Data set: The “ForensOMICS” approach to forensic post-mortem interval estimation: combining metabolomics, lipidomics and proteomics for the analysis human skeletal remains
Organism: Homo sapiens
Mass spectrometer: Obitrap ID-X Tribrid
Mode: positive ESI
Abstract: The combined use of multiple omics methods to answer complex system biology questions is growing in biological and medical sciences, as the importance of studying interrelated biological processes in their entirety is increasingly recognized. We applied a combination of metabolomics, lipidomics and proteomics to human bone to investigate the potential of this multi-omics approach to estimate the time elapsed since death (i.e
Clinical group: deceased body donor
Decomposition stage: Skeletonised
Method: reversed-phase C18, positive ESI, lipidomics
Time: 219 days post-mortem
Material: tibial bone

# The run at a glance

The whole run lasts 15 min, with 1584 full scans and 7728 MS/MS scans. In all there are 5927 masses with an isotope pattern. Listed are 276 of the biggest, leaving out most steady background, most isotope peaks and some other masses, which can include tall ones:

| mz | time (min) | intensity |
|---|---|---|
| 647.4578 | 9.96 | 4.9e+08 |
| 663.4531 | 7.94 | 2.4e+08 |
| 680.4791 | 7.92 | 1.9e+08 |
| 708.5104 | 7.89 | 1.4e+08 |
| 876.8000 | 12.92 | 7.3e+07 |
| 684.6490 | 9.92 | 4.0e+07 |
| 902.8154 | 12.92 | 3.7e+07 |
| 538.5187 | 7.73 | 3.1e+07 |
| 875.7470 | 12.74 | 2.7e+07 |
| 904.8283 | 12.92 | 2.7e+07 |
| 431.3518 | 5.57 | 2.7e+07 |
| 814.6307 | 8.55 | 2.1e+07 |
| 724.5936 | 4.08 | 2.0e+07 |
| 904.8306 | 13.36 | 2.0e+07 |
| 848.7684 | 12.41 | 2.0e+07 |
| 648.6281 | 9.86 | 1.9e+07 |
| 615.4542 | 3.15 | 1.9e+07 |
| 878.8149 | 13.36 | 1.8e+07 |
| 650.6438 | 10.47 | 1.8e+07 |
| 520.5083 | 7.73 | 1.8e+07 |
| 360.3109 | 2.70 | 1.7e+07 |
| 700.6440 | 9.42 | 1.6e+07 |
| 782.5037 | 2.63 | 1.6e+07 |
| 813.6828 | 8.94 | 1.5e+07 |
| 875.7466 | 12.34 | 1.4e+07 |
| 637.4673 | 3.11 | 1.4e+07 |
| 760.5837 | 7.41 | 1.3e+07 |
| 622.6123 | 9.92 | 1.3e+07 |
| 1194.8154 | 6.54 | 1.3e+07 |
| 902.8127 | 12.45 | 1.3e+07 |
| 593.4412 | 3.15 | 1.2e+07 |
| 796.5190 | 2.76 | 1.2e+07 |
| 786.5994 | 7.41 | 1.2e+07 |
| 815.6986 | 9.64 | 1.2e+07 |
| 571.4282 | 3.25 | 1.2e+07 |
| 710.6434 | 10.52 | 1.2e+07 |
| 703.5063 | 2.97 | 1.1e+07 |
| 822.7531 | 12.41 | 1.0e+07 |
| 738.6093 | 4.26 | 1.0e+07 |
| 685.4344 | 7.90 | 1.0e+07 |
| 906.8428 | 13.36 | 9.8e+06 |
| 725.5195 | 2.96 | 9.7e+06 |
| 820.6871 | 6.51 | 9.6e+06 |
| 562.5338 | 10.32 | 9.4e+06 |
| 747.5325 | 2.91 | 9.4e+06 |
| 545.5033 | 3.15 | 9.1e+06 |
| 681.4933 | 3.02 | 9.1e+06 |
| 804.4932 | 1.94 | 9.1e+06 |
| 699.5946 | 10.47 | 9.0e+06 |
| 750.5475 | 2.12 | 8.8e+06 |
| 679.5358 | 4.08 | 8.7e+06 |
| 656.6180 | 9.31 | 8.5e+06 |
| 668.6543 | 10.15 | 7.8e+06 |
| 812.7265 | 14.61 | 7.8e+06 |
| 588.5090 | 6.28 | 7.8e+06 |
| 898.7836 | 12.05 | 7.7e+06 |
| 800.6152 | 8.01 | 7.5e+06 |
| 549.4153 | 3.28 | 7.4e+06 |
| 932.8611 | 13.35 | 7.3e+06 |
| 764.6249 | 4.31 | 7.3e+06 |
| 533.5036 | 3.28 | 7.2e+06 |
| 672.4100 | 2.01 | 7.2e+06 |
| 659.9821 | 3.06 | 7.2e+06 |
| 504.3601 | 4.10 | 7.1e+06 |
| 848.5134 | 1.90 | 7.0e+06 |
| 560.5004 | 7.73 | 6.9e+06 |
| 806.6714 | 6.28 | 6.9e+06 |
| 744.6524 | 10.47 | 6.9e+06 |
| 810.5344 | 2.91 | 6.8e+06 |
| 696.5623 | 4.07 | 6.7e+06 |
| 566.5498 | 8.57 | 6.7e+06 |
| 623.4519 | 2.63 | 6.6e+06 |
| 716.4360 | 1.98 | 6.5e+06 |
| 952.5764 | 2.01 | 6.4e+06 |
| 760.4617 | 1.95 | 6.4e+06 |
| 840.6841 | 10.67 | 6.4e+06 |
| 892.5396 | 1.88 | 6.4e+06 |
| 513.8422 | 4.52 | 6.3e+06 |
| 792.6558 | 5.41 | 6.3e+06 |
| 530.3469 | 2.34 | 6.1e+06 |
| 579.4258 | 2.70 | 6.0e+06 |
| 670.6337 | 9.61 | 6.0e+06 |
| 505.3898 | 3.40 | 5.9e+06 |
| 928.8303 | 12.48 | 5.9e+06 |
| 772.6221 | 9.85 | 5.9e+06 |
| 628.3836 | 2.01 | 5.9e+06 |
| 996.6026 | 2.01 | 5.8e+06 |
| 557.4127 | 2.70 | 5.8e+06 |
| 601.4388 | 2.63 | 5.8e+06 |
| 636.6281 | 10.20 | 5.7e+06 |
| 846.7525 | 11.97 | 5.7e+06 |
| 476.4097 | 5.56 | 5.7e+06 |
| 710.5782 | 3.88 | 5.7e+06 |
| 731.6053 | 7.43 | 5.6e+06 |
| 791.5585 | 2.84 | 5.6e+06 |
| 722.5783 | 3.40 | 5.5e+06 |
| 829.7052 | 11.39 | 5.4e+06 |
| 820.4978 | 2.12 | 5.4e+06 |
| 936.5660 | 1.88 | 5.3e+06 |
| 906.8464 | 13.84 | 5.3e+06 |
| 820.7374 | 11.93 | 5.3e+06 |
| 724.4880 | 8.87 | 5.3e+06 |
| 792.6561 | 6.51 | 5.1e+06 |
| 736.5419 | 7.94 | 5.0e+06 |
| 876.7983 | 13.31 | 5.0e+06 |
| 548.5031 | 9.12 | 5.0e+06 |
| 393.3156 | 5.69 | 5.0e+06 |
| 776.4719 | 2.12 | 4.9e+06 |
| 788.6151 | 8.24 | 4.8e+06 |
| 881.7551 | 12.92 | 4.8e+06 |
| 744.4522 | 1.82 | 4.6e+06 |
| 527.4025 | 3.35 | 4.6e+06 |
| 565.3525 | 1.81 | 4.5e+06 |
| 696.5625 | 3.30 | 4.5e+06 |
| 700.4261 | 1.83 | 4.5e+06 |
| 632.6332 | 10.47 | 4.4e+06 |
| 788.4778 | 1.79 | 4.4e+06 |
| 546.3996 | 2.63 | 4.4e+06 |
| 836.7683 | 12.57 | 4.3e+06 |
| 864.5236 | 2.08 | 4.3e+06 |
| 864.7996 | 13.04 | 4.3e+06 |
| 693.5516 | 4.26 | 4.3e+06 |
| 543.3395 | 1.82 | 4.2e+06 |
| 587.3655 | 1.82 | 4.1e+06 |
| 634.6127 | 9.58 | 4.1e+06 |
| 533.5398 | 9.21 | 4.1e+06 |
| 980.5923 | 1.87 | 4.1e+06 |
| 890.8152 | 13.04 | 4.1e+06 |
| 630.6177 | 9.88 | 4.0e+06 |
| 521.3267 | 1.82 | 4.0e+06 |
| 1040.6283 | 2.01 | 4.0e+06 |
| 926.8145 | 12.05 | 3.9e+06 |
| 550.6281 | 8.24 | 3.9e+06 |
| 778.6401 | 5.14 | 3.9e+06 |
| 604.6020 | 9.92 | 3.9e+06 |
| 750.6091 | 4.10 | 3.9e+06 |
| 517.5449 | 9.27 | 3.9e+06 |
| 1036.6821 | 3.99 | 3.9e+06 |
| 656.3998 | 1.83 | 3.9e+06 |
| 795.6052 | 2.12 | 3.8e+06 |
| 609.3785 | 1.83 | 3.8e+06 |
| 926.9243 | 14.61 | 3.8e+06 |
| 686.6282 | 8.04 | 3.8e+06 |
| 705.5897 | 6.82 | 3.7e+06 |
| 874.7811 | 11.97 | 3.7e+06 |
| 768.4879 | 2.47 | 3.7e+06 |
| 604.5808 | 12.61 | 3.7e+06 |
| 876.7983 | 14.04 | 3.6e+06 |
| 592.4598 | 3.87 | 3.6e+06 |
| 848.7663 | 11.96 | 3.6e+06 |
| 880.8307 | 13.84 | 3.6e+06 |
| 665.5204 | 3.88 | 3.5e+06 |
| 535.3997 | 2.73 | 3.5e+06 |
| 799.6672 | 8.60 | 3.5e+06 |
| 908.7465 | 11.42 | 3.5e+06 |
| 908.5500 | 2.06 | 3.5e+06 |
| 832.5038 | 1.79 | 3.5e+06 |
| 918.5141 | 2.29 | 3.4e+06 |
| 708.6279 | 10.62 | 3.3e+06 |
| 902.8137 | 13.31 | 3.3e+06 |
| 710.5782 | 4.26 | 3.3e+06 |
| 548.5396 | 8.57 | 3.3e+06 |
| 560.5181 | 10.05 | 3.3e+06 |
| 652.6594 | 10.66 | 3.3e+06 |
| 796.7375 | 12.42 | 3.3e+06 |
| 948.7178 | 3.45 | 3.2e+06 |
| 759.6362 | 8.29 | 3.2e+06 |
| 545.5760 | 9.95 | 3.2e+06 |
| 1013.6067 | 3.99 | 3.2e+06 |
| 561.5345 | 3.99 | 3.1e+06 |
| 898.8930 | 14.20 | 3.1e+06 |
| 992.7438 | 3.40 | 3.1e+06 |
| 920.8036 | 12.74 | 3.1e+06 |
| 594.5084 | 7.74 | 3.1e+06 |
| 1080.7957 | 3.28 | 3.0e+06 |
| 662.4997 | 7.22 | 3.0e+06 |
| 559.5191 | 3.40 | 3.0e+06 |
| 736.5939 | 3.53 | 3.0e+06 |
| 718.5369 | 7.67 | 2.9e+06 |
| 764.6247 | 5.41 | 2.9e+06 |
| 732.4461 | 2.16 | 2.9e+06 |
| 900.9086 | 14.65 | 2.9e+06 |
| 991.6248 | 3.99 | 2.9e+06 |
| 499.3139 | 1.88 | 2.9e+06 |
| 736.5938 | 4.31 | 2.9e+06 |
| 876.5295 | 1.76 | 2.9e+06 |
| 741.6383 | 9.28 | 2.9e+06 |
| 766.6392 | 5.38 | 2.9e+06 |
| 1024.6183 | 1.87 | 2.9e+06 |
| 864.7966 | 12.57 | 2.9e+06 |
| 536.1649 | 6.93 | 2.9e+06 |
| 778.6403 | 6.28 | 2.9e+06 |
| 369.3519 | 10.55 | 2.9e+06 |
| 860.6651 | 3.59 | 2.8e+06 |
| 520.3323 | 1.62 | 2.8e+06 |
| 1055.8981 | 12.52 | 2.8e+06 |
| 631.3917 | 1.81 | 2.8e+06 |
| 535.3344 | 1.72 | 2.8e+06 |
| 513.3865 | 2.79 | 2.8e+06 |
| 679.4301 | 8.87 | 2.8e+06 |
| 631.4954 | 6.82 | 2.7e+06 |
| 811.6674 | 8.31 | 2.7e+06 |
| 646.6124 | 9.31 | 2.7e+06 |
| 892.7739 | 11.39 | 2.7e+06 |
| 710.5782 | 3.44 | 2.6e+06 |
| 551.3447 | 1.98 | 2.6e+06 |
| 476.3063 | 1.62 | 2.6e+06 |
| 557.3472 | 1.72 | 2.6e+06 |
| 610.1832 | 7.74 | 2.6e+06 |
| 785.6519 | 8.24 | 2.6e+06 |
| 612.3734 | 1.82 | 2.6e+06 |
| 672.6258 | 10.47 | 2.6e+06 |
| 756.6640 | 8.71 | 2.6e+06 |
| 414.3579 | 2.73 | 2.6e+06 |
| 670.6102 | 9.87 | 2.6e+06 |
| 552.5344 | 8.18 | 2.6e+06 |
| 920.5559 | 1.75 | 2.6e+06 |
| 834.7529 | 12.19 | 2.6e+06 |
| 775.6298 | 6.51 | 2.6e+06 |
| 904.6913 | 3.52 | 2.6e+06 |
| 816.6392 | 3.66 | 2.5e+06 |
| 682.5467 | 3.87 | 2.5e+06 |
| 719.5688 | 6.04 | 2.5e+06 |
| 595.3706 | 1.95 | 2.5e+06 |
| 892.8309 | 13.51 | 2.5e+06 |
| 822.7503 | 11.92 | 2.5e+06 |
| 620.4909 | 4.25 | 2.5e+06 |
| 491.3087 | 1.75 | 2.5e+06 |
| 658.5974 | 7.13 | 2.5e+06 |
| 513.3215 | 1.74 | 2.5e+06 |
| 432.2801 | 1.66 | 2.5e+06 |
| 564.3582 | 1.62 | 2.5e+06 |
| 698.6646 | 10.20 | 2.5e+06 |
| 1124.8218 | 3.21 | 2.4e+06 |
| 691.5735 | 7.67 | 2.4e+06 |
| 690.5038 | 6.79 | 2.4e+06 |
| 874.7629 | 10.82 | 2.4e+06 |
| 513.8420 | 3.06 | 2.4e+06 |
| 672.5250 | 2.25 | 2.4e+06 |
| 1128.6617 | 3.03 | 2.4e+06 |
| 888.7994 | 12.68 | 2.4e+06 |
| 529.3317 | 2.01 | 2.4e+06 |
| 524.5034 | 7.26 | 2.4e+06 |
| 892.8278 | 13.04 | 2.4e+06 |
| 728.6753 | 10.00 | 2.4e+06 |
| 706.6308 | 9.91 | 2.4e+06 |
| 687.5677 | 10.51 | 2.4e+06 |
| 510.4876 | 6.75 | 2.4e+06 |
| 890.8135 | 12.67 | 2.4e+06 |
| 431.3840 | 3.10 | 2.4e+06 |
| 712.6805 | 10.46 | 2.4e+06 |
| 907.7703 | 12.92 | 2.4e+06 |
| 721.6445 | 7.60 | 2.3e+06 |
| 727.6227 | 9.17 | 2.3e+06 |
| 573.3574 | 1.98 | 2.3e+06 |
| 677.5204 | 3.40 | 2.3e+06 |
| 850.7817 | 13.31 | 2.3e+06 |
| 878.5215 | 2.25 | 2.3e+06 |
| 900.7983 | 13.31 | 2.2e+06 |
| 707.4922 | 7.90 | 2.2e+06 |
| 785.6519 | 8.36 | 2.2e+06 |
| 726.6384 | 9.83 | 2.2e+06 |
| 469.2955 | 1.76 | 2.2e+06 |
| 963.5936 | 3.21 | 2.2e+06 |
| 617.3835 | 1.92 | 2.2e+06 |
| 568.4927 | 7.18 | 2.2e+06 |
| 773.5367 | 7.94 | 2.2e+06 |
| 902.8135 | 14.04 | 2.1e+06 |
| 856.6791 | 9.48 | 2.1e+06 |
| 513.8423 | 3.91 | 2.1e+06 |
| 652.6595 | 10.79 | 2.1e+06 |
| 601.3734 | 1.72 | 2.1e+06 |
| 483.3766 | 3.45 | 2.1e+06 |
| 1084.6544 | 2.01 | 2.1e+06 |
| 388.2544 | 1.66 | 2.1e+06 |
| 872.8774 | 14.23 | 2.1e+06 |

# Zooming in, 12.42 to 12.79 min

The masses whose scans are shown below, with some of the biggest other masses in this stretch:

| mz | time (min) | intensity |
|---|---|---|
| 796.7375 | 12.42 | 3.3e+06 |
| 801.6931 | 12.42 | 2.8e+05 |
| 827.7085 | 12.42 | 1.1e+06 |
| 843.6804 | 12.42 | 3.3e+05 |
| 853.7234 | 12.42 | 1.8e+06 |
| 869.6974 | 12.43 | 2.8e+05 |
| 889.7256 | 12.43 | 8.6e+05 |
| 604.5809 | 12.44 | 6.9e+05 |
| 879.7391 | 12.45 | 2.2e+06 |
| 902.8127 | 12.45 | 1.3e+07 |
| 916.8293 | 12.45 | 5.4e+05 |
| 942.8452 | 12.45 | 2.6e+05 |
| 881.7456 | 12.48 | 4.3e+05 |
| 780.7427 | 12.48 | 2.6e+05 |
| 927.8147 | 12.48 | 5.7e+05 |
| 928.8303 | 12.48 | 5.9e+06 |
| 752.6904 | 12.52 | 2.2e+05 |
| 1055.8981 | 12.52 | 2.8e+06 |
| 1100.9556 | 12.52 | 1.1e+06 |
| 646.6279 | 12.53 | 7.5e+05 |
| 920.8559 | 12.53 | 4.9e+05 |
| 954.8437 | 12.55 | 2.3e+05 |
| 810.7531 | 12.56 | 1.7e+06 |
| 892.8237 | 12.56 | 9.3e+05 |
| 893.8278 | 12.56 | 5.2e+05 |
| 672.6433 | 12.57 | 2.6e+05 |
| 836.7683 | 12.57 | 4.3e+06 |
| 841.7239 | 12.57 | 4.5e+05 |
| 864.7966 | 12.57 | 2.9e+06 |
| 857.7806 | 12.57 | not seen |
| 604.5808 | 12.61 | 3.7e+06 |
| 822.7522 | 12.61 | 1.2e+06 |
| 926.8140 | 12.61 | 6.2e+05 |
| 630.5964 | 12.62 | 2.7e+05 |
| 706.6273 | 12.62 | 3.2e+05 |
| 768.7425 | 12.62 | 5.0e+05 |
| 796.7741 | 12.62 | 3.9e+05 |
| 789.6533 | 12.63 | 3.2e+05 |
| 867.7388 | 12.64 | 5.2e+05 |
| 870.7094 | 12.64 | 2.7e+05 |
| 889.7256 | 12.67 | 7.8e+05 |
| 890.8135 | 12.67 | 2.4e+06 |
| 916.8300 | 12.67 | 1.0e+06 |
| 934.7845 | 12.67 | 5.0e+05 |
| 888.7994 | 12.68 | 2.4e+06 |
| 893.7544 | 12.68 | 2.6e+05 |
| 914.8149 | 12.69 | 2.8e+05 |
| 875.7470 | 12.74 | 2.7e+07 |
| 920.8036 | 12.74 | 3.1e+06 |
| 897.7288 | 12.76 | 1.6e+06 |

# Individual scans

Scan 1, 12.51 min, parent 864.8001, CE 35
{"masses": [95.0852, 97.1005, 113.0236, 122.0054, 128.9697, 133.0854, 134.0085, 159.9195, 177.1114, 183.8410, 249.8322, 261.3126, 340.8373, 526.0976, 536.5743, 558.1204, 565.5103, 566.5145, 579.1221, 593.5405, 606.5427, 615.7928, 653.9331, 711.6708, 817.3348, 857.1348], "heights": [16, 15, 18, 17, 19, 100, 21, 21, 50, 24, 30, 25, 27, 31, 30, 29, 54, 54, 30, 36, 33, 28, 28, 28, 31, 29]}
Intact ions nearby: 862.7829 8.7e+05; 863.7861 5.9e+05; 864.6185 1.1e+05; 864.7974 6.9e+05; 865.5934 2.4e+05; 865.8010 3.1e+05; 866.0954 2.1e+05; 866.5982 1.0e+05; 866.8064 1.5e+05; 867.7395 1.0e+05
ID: Best ion formula, uncertain: C54H106NO6+.

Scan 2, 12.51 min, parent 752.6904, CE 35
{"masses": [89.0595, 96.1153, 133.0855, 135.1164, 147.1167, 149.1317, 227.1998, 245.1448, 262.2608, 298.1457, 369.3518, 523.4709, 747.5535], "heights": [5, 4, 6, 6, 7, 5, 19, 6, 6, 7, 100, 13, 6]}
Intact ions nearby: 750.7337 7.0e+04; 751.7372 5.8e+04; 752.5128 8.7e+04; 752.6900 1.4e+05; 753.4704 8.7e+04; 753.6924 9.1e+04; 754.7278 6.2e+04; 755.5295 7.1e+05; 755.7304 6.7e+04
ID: Formula candidates: C50H90NO3+ 0.87. Top candidate: [M+NH4]+ of C50H86O3. Assuming C50H90NO3+: assigned ions: 369.3518 C27H45+, 227.1998 C14H27O2+, 149.1317 C11H17+, 147.1167 C11H15+, 135.1164 C10H15+.

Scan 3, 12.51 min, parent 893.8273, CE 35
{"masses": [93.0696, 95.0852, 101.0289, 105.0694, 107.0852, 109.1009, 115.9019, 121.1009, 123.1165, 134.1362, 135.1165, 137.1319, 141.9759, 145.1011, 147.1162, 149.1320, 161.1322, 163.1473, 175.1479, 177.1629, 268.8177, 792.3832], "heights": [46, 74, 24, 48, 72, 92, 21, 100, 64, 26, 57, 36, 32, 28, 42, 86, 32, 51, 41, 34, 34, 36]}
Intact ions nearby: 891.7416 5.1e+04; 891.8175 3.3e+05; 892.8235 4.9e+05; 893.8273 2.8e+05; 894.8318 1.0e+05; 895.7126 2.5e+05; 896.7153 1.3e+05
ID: Small ions: 163.1473 C12H19+, 161.1322 C12H17+, 149.1320 C11H17+, 147.1162 C11H15+, 145.1011 C11H13+, 137.1319 C10H17+, 135.1165 C10H15+, 123.1165 C9H15+, 121.1009 C9H13+, 109.1009 C8H13+, 107.0852 C8H11+, 105.0694 C8H9+, 95.0852 C7H11+, 93.0696 C7H9+.

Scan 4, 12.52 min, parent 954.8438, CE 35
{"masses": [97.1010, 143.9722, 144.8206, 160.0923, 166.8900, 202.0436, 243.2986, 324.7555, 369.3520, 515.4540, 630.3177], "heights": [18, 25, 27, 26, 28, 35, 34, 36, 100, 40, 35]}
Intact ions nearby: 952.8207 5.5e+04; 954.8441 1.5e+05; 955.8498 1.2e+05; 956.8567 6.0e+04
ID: Best ion formula, uncertain: C61H112NO6+. This scan alone may not settle the call. Some main peaks are unassigned, so the spectrum may be mixed.

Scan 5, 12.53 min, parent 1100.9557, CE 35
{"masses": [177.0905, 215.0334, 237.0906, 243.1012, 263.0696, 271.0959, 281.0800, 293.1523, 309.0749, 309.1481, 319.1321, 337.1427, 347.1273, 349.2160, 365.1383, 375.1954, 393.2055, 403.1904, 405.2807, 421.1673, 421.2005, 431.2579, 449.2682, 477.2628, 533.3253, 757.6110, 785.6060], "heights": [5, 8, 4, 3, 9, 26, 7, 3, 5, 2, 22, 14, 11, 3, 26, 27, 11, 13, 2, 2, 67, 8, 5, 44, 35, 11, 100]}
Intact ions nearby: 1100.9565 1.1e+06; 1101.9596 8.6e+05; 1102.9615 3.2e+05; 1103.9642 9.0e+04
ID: Best ion formula, uncertain: C72H126NO6+. This scan alone may not settle the call.
Peaks:
  757.6110: C51H81O4+
  477.2628: C30H37O5+
  449.2682: C29H37O4+
  431.2579: C29H35O3+
  421.2005: C26H29O5+
  403.1904: C26H27O4+
  393.2055: C25H29O4+
  375.1954: C25H27O3+
  365.1383: C22H21O5+
  347.1273: C22H19O4+
  337.1427: C21H21O4+
  319.1321: C21H19O3+
  309.0749: C18H13O5+
  281.0800: C17H13O4+
  271.0959: C16H15O4+
  263.0696: C17H11O3+
  215.0334: C12H7O4+
  177.0905: C11H13O2+

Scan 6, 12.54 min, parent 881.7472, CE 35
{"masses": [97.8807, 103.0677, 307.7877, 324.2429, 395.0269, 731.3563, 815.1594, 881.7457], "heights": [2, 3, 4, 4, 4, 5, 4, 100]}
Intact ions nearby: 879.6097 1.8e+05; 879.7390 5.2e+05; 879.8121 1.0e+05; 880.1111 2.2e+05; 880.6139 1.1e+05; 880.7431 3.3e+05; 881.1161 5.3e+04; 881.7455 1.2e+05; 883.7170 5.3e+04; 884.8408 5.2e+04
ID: Best ion formula, uncertain: C55H100NaO6+. What was isolated is the M+2 isotope of that ion.

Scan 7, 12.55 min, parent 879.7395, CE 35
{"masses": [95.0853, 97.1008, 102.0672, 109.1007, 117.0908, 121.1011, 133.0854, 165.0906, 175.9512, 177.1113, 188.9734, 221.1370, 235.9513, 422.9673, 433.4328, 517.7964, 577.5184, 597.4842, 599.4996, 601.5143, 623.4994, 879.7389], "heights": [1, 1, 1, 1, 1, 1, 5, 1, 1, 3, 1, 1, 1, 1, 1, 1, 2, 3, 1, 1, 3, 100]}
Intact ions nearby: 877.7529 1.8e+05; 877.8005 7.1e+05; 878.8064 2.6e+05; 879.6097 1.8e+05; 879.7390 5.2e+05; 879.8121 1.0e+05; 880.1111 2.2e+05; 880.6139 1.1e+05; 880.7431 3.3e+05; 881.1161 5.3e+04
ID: Likely formula C55H100O6 ([M+Na]+, ion C55H100NaO6+). Likely class: Glycerolipids. This scan alone may not settle the call.
Peaks:
  879.7389: precursor
  623.4994: C39H68NaO4+
  601.5143: C37H70NaO4+
  577.5184: C37H69O4+
  165.0906: C10H13O2+
  121.1011: C9H13+
  117.0908: C6H13O2+
  109.1007: C8H13+
  97.1008: C7H13+
  95.0853: C7H11+

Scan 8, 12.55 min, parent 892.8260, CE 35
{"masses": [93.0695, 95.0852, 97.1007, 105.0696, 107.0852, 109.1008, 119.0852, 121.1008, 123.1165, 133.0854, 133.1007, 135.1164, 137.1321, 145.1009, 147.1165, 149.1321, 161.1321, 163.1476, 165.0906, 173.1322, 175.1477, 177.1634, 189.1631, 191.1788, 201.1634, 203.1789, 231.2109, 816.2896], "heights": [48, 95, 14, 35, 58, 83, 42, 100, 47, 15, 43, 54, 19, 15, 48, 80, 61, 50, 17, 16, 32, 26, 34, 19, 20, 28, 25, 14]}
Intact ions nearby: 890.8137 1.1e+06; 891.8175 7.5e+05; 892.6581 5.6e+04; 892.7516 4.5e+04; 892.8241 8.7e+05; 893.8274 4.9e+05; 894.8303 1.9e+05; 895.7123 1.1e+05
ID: Small ions: 173.1322 C13H17+, 163.1476 C12H19+, 161.1321 C12H17+, 149.1321 C11H17+, 147.1165 C11H15+, 145.1009 C11H13+, 137.1321 C10H17+, 135.1164 C10H15+, 123.1165 C9H15+, 121.1008 C9H13+, 119.0852 C9H11+, 109.1008 C8H13+, 107.0852 C8H11+, 105.0696 C8H9+, 97.1007 C7H13+, 95.0852 C7H11+, 93.0695 C7H9+.

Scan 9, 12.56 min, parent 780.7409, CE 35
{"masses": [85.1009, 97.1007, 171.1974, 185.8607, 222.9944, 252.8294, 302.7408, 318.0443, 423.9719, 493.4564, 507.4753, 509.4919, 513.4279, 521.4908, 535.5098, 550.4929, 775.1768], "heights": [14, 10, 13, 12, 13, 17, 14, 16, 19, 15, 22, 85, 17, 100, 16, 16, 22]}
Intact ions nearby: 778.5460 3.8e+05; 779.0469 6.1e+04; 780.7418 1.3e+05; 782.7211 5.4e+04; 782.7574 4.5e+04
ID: Best ion formula, uncertain: C49H98NO5+.
Peaks:
  521.4908: C34H65O3+
  509.4919: C33H65O3+
  507.4753: C33H63O3+
  97.1007: C7H13+
  85.1009: C6H13+

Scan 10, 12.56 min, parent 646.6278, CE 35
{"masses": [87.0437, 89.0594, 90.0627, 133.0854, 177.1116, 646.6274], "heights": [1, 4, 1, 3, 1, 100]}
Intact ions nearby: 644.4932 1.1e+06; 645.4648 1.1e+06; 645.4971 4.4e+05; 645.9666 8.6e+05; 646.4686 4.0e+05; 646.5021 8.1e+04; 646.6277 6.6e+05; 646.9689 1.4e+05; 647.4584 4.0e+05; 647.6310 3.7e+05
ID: Small ions: 89.0594 C4H9O2+, 87.0437 C4H7O2+. Commonly read as 89.0594 (polyethylene glycol unit), though other structures fit.

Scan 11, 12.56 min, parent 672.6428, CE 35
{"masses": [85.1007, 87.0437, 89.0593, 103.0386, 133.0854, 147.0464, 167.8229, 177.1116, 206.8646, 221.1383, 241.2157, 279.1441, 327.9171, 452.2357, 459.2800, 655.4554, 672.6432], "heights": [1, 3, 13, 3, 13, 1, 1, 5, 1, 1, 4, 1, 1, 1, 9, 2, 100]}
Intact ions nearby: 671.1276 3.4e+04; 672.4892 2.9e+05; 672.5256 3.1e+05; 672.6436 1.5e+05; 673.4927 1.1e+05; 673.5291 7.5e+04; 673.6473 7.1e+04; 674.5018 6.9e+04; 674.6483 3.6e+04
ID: Small ions: 103.0386 C4H7O3+, 89.0593 C4H9O2+, 87.0437 C4H7O2+, 85.1007 C6H13+. Commonly read as 89.0593 (polyethylene glycol unit), though other structures fit. The spectrum may be mixed.

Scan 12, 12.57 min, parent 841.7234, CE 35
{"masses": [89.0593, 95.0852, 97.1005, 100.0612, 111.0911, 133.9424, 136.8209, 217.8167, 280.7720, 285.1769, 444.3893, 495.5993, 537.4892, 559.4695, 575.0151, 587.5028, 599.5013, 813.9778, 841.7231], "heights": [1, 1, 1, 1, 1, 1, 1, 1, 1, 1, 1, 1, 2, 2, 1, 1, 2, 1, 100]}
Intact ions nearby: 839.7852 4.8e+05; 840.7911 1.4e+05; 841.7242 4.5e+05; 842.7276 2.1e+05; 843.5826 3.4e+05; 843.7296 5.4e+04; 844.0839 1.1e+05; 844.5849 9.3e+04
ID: The ion is C52H98NaO6+. This scan alone may not settle the call.

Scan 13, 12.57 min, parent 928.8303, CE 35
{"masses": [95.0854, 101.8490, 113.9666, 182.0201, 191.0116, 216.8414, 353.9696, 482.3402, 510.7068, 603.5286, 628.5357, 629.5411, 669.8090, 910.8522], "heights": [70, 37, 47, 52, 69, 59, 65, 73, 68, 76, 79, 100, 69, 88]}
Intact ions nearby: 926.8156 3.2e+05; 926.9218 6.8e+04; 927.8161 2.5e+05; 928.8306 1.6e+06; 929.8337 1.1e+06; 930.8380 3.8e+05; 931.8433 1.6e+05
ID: Best ion formula, uncertain: C59H110NO6+.

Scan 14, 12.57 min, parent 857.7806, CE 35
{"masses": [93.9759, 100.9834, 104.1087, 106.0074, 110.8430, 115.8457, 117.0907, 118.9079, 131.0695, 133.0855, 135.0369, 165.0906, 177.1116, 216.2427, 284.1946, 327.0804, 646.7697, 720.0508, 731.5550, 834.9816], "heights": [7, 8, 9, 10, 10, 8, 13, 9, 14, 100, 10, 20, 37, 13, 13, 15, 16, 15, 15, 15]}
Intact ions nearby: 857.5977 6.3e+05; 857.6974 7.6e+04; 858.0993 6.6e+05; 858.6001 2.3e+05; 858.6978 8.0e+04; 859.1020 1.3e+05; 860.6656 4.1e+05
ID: Best ion formula, uncertain: C55H102NO5+.

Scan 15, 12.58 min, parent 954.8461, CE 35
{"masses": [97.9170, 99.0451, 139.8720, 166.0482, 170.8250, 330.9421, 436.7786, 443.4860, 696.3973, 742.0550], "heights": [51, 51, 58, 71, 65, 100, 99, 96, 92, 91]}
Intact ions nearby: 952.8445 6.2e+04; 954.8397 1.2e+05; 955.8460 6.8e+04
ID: Best ion formula, uncertain: C61H112NO6+. Some main peaks are unassigned, so the spectrum may be mixed.

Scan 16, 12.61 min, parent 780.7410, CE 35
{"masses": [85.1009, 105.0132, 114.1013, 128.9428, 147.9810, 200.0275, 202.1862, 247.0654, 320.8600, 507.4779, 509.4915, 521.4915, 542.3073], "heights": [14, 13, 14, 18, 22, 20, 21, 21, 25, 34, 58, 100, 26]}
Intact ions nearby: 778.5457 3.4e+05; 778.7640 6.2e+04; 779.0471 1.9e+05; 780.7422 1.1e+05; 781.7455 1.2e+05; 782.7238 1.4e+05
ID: Best ion formula, uncertain: C49H98NO5+.

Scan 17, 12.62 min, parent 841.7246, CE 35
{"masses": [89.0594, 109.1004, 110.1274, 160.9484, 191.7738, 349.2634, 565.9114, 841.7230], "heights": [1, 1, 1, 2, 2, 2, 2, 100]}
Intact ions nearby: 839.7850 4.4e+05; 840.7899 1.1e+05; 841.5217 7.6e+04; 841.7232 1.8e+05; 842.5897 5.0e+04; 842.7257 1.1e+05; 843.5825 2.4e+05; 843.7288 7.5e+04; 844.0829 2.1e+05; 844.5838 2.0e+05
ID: The ion is C52H98NaO6+. This scan alone may not settle the call.

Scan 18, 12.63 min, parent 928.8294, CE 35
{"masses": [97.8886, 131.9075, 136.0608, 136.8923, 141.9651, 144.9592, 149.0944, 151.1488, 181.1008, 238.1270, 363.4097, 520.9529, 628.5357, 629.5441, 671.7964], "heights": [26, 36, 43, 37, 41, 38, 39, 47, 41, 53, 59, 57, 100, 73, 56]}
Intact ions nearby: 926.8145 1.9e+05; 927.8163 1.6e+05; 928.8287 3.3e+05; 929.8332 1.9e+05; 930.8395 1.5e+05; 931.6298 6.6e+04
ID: Best ion formula, uncertain: C59H110NO6+.

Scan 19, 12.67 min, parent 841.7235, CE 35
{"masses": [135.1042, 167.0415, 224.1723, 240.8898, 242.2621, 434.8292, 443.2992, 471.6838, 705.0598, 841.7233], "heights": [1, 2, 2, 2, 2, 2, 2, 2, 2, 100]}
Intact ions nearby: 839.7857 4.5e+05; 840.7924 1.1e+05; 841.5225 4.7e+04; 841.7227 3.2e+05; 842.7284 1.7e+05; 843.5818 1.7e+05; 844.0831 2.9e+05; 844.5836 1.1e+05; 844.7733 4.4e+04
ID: Best ion formula, uncertain: C52H98NaO6+. This scan alone may not settle the call.

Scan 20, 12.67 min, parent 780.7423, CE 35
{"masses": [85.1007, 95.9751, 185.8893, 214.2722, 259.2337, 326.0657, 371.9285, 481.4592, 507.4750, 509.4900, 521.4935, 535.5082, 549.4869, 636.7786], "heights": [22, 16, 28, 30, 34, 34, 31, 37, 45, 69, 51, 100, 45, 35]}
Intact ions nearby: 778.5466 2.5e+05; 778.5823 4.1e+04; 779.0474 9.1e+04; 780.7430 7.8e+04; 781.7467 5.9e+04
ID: Best ion formula, uncertain: C49H98NO5+.

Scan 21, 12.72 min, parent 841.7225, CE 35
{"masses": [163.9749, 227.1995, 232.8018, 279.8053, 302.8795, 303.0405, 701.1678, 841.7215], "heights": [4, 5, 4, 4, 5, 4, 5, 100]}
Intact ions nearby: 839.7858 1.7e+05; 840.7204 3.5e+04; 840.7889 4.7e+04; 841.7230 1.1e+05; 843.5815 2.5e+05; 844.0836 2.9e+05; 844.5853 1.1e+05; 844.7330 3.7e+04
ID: Best ion formula, uncertain: C52H98NaO6+. This scan alone may not settle the call.

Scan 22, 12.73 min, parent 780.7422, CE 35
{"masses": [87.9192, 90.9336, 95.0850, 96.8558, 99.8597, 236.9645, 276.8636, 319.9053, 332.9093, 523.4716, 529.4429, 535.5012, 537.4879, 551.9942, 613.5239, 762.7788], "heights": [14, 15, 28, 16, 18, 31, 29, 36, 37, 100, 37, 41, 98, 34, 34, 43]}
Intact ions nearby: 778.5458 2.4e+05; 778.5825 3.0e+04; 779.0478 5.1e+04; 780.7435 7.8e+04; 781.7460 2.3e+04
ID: Best ion formula, uncertain: C49H98NO5+.

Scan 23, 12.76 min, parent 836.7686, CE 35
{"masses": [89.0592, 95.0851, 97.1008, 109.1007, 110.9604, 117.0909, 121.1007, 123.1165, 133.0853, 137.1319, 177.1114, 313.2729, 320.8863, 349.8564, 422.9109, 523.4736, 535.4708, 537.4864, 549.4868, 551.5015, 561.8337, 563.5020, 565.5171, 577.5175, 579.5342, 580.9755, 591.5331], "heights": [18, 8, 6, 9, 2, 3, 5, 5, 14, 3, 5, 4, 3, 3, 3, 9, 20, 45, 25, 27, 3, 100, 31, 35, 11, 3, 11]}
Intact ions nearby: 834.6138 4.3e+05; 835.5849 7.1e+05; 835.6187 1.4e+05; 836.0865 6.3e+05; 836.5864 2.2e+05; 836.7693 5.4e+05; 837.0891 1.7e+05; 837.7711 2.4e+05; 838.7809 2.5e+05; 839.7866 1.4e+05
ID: Level 3: TG 49:1 | C52H98O6 | [M+NH4]+.
Peaks:
  591.5331: C38H71O4+
  579.5342: C37H71O4+
  577.5175: C37H69O4+
  565.5171: C36H69O4+
  563.5020: C36H67O4+
  551.5015: C35H67O4+
  549.4868: C35H65O4+
  537.4864: C34H65O4+
  535.4708: C34H63O4+
  313.2729: C19H37O3+
  123.1165: C9H15+
  121.1007: C9H13+
  109.1007: C8H13+
  97.1008: C7H13+
  95.0851: C7H11+

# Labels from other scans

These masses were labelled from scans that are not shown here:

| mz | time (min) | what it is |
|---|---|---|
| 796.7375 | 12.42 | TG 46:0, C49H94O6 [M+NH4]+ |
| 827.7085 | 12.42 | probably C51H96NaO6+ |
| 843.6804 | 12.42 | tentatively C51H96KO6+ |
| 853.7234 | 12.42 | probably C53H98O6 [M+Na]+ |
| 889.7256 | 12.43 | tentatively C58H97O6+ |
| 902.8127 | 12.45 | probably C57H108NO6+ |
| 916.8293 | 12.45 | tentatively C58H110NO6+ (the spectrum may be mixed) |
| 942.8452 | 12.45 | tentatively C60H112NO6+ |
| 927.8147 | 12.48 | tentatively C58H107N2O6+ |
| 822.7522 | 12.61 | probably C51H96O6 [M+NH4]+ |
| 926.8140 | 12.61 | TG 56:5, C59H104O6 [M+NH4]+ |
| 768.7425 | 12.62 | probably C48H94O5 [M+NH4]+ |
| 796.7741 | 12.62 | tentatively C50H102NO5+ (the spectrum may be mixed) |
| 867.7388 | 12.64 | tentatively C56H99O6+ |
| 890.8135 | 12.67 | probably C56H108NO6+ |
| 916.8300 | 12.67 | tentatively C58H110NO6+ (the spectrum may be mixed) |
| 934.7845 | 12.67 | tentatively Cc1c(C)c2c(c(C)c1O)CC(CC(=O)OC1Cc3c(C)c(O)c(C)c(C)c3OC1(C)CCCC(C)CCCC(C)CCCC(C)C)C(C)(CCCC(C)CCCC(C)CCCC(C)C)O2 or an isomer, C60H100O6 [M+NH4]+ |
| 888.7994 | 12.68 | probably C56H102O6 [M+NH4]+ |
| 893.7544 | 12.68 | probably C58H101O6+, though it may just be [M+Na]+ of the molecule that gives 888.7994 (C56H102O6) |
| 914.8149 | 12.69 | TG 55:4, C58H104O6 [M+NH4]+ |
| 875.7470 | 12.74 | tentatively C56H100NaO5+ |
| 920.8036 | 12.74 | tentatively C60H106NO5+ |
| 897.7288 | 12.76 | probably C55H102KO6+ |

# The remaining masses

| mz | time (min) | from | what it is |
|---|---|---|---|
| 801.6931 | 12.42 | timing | probably [M+Na]+ of the molecule that gives 796.7375 (TG 46:0) |
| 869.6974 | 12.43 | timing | probably [M+K]+ of the molecule that gives 853.7234 (C53H98O6) |
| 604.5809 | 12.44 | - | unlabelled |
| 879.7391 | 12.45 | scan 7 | probably C55H100O6 [M+Na]+ |
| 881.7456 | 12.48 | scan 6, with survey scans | probably an isotope peak of 879.7391 |
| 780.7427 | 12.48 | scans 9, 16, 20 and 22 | tentatively C49H98NO5+ |
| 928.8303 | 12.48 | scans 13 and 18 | tentatively C59H110NO6+ |
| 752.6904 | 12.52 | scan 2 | unlabelled |
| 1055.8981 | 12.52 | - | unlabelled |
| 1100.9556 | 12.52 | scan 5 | tentatively C72H126NO6+ |
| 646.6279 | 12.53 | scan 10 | unlabelled |
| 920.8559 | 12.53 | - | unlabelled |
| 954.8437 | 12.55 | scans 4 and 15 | tentatively C61H112NO6+ (the spectrum may be mixed) |
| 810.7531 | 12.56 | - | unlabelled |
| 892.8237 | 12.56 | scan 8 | unlabelled |
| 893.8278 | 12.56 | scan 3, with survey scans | probably an isotope peak of 892.8237 |
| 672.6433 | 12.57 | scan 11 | unlabelled |
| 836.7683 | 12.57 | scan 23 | TG 49:1, C52H98O6 [M+NH4]+ |
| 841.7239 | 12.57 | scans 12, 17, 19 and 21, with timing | probably [M+Na]+ of the molecule that gives 836.7683 (TG 49:1) |
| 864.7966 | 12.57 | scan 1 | tentatively C54H106NO6+ |
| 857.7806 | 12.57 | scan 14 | perhaps an isotope peak of C55H102NO5+ (not in the survey scan, so doubtful) |
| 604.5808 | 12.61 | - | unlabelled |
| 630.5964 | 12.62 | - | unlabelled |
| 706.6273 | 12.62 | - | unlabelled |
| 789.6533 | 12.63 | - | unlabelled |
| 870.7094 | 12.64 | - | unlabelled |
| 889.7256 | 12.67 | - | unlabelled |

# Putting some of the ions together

- At 12.42 min, 2 masses probably come from one molecule, TG 46:0 (C49H94O6): 796.7375 [M+NH4]+ and 801.6931 [M+Na]+.
- At 12.42 min, 2 masses probably come from one molecule, C53H98O6: 853.7234 [M+Na]+ and 869.6974 [M+K]+.
- At 12.57 min, 2 masses probably come from one molecule, TG 49:1 (C52H98O6): 836.7683 [M+NH4]+ and 841.7239 [M+Na]+.